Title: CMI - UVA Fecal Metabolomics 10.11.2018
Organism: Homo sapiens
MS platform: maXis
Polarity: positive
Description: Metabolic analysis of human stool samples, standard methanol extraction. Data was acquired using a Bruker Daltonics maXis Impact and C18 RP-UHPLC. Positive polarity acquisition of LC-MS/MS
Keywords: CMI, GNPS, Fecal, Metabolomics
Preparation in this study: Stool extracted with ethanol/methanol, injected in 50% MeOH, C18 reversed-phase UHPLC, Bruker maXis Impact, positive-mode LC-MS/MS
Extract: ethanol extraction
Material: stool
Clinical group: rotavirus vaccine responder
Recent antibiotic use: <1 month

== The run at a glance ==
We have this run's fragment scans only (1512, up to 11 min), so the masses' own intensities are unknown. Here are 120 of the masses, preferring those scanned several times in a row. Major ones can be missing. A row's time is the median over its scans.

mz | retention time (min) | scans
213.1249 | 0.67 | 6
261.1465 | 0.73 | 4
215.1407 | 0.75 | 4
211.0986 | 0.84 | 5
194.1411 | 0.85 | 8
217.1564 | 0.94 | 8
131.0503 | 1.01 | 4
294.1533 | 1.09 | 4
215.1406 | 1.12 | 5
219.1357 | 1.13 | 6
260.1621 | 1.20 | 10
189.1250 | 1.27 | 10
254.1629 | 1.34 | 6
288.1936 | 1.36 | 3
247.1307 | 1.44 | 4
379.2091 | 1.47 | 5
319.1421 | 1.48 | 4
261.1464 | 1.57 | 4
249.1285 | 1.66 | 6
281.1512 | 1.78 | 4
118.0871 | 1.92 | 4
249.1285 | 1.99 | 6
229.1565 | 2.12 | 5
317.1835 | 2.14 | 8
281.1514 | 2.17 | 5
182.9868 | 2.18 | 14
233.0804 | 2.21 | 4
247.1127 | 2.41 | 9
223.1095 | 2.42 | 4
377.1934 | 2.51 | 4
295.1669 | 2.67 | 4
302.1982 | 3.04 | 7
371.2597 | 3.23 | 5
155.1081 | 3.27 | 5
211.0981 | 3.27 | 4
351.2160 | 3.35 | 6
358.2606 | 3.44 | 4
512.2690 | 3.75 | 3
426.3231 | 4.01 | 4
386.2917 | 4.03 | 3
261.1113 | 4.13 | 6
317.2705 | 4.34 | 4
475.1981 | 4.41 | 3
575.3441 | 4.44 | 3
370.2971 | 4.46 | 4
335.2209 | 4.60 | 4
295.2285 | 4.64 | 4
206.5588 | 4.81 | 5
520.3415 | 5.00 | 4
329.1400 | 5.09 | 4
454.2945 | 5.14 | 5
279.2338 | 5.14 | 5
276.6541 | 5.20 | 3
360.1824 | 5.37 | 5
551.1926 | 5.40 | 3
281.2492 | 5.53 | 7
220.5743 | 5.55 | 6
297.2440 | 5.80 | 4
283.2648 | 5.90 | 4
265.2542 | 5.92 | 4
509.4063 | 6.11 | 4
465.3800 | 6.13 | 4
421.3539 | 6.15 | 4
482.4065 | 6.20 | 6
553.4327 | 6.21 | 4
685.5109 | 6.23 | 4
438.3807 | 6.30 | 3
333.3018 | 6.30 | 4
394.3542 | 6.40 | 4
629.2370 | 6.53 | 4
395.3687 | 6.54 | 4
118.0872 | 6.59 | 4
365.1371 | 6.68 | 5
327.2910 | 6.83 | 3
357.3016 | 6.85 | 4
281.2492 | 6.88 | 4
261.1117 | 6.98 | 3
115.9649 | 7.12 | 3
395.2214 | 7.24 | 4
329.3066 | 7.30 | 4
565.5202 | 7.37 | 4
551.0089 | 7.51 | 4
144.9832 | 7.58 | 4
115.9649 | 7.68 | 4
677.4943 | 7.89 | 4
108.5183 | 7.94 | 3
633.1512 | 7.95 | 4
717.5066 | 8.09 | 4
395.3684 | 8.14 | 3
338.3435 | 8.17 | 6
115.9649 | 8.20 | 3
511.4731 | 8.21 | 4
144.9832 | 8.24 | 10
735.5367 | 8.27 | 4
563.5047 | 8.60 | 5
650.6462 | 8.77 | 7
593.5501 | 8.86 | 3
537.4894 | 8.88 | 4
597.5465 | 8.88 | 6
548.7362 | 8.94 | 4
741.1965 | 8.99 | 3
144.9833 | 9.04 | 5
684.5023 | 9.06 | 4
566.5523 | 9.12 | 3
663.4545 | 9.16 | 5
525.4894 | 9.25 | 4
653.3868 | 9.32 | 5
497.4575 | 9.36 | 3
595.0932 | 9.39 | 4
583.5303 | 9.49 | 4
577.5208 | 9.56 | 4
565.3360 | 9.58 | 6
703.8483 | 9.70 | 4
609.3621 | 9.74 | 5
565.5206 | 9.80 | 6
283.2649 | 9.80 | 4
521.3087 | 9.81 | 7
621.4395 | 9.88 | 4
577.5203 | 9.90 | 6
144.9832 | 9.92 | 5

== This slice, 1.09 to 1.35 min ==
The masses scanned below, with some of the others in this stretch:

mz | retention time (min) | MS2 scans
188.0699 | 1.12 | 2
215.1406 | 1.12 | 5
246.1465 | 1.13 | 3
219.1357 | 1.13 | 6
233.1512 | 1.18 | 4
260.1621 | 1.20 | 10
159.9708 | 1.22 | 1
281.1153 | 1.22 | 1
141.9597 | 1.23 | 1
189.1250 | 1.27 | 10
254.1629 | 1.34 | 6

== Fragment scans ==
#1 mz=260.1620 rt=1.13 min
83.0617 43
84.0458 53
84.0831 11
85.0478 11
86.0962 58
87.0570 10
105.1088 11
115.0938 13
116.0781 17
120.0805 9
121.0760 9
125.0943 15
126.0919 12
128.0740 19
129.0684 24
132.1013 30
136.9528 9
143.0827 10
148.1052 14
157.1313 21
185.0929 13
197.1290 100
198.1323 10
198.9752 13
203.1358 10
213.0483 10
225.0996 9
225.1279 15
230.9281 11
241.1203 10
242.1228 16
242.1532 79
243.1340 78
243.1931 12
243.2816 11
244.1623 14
Ion C11H22N3O4+, likely [M+H]+ of C11H21N3O4; structure open.

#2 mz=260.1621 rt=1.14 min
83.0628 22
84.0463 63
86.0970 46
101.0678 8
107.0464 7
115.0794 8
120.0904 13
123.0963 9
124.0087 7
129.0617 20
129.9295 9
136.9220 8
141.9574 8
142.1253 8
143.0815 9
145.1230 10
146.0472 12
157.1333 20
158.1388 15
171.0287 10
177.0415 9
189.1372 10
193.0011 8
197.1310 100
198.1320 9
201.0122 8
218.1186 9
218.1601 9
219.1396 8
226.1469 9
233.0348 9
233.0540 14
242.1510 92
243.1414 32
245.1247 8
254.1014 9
Ion C11H22N3O4+, likely [M+H]+ of C11H21N3O4; structure open. Estimated probability 0.83. Class: Carboxylic acids and derivatives.
Peaks: 86.0970 = C5H12N+; 107.0464 = C2H7N2O3+; 143.0815 = C6H11N2O2+; 145.1230 = C8H17O2+; 197.1310 = C10H17N2O2+ (loss of CH5NO2); 242.1510 = C11H20N3O3+ (loss of H2O)

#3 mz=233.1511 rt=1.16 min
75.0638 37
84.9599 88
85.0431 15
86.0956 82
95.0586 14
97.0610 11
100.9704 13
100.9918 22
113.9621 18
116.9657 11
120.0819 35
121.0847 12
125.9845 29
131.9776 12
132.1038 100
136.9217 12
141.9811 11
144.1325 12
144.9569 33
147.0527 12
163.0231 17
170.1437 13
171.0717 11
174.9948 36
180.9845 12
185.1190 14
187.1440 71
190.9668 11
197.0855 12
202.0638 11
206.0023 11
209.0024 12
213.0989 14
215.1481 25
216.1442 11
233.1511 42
Ion C10H21N2O4+, likely [M+H]+ of C10H20N2O4; structure open.

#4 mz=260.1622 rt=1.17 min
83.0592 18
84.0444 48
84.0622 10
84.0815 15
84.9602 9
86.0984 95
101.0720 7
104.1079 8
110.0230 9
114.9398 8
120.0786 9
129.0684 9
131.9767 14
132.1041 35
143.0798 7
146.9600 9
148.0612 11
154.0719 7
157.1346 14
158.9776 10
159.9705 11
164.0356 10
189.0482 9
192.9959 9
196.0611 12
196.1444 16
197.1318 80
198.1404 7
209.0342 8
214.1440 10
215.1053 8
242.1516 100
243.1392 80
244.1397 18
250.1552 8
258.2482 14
The ion is C11H22N3O4+. A better scan would help confirm this.

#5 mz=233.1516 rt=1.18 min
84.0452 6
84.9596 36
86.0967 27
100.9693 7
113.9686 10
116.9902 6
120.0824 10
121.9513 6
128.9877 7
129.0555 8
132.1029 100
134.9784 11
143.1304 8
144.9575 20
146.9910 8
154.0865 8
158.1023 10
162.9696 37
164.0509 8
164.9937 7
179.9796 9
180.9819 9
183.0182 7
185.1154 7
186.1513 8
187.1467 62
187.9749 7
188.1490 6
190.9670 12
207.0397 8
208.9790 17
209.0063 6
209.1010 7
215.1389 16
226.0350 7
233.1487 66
Losses from the precursor: CH2O2 to 187.1467. By mass alone: 86.0967 C5H12N+, 84.0452 C4H6NO+. Possible markers: 86.0967 (leucine or isoleucine immonium). Formula: undetermined. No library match.

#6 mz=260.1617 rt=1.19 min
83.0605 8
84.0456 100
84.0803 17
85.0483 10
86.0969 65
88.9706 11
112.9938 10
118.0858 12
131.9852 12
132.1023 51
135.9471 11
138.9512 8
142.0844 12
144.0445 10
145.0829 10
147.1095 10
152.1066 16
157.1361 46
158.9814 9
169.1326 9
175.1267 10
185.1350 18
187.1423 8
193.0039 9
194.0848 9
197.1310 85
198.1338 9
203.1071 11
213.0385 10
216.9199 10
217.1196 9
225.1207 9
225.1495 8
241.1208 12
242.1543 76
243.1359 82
Ion C11H22N3O4+, likely [M+H]+ of C11H21N3O4; structure open. Estimated probability 1.00. Class: Carboxylic acids and derivatives.
Peaks: 83.0605 = C4H7N2+; 84.0456 = C4H6NO+; 84.0803 = C5H10N+; 86.0969 = C5H12N+; 132.1023 = C6H14NO2+; 197.1310 = C10H17N2O2+ (loss of CH5NO2); 217.1196 = C9H17N2O4+ (loss of C2H5N); 243.1359 = C11H19N2O4+ (loss of NH3)

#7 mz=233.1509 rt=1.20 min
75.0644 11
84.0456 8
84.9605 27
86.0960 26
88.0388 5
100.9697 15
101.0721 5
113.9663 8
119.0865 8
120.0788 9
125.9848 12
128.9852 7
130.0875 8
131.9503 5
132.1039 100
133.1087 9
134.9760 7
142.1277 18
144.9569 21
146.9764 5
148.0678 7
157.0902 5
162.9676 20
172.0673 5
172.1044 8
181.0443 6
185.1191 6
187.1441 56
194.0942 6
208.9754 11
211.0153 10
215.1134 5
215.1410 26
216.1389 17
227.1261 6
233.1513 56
Ion C10H21N2O4+, likely [M+H]+ of C10H20N2O4; structure open.

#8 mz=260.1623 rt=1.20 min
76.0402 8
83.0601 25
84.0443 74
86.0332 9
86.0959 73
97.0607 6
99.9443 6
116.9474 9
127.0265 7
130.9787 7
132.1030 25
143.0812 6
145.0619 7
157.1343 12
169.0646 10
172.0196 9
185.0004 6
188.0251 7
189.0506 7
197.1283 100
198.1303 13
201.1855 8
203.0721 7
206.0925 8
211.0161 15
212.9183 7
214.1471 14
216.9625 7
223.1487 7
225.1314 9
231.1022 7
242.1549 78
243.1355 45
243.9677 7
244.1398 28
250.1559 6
The ion is C11H22N3O4+. A better scan would help confirm this.

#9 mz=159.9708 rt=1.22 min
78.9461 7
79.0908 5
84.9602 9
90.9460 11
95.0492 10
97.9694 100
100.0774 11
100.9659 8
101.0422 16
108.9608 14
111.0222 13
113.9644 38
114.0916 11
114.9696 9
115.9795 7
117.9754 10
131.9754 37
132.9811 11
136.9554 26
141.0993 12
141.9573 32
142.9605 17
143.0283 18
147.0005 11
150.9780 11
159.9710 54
Best ion formula, uncertain: C4H2NO4S+.

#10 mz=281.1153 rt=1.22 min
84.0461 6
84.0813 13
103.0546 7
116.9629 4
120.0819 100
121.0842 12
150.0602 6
Ion C13H17N2O5+, likely [M+H]+ of C13H16N2O5; structure open. Estimated probability 0.75. Class: Carboxylic acids and derivatives.
Chance of each structure for C13H16N2O5 [M+H]+: H-phe-asp-oh, NC(Cc1ccccc1)C(=O)NC(CC(=O)O)C(=O)O (48%); Asp-Phe, NC(CC(=O)O)C(=O)NC(Cc1ccccc1)C(=O)O (6%); not listed (46%)
Peaks: 84.0461 = C4H6NO+; 84.0813 = C5H10N+; 103.0546 = C8H7+; 120.0819 = C8H10N+

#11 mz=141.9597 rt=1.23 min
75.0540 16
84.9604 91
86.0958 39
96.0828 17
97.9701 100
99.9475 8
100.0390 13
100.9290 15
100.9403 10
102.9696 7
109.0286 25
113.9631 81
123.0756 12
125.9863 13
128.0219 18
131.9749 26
Likely inorganic or metal-containing ion. Estimated probability 0.80.

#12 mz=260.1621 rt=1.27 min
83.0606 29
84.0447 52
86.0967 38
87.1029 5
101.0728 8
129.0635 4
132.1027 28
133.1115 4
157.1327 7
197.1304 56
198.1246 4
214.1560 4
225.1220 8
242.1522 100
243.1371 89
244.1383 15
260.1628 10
Ion C11H22N3O4+, likely [M+H]+ of C11H21N3O4; structure open. Estimated probability 0.97. Class: Carboxylic acids and derivatives.
Peaks: 83.0606 = C4H7N2+; 84.0447 = C4H6NO+; 86.0967 = C5H12N+; 101.0728 = C4H9N2O+; 132.1027 = C6H14NO2+; 197.1304 = C10H17N2O2+ (loss of CH5NO2); 198.1246 = C9H16N3O2+ (loss of C2H6O2); 214.1560 = C10H20N3O2+ (loss of CH2O2); 242.1522 = C11H20N3O3+ (loss of H2O); 243.1371 = C11H19N2O4+ (loss of NH3); 260.1628 = C11H22N3O4+ (precursor)

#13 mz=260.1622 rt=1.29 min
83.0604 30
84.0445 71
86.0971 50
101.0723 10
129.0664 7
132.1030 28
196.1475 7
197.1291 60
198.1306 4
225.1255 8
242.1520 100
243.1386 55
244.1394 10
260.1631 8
Ion C11H22N3O4+, likely [M+H]+ of C11H21N3O4; structure open. Estimated probability 0.97. Class: Carboxylic acids and derivatives.
Chance of each structure for C11H21N3O4 [M+H]+: Gln-Ile, CCC(C)C(NC(=O)C(N)CCC(N)=O)C(=O)O (10%); Gln-Leu, CC(C)CC(NC(=O)C(N)CCC(N)=O)C(=O)O (6%); not listed (84%)
Peaks: 83.0604 = C4H7N2+; 84.0445 = C4H6NO+; 86.0971 = C5H12N+; 101.0723 = C4H9N2O+; 129.0664 = C5H9N2O2+; 132.1030 = C6H14NO2+; 197.1291 = C10H17N2O2+ (loss of CH5NO2); 225.1255 = C11H17N2O3+ (loss of H2O + NH3); 242.1520 = C11H20N3O3+ (loss of H2O); 260.1631 = C11H22N3O4+ (precursor)

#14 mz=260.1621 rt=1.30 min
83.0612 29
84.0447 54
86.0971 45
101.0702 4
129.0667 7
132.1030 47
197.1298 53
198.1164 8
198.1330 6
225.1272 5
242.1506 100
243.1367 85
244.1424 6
Ion C11H22N3O4+, likely [M+H]+ of C11H21N3O4; structure open. Estimated probability 0.97. Class: Carboxylic acids and derivatives.
Peaks: 83.0612 = C4H7N2+; 84.0447 = C4H6NO+; 86.0971 = C5H12N+; 129.0667 = C5H9N2O2+; 132.1030 = C6H14NO2+; 197.1298 = C10H17N2O2+ (loss of CH5NO2); 242.1506 = C11H20N3O3+ (loss of H2O); 243.1367 = C11H19N2O4+ (loss of NH3)

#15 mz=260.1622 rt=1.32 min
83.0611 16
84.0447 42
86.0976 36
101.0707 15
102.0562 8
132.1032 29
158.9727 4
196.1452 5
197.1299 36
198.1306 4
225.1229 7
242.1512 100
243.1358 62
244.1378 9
Ion C11H22N3O4+, likely [M+H]+ of C11H21N3O4; structure open. Estimated probability 0.97. Class: Carboxylic acids and derivatives.
Peaks: 83.0611 = C4H7N2+; 84.0447 = C4H6NO+; 86.0976 = C5H12N+; 101.0707 = C4H9N2O+; 102.0562 = C4H8NO2+; 132.1032 = C6H14NO2+; 196.1452 = C10H18N3O+ (loss of CH2O2 + H2O); 197.1299 = C10H17N2O2+ (loss of CH5NO2); 242.1512 = C11H20N3O3+ (loss of H2O); 243.1358 = C11H19N2O4+ (loss of NH3)

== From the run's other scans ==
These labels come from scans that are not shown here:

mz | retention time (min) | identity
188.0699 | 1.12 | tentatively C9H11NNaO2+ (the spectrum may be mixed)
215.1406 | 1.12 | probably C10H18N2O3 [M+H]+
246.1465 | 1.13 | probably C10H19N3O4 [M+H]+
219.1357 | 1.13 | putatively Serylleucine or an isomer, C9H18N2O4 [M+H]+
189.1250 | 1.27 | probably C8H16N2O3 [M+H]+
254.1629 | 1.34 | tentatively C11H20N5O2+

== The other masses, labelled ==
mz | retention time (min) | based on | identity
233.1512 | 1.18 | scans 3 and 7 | probably C10H20N2O4 [M+H]+
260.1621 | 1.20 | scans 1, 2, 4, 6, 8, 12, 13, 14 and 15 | probably C11H21N3O4 [M+H]+
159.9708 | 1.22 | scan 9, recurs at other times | tentatively C4H2NO4S+ (perhaps background, or a peak's tail)
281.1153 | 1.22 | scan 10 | probably C13H16N2O5 [M+H]+
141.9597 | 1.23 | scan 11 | probably an inorganic or metal-containing ion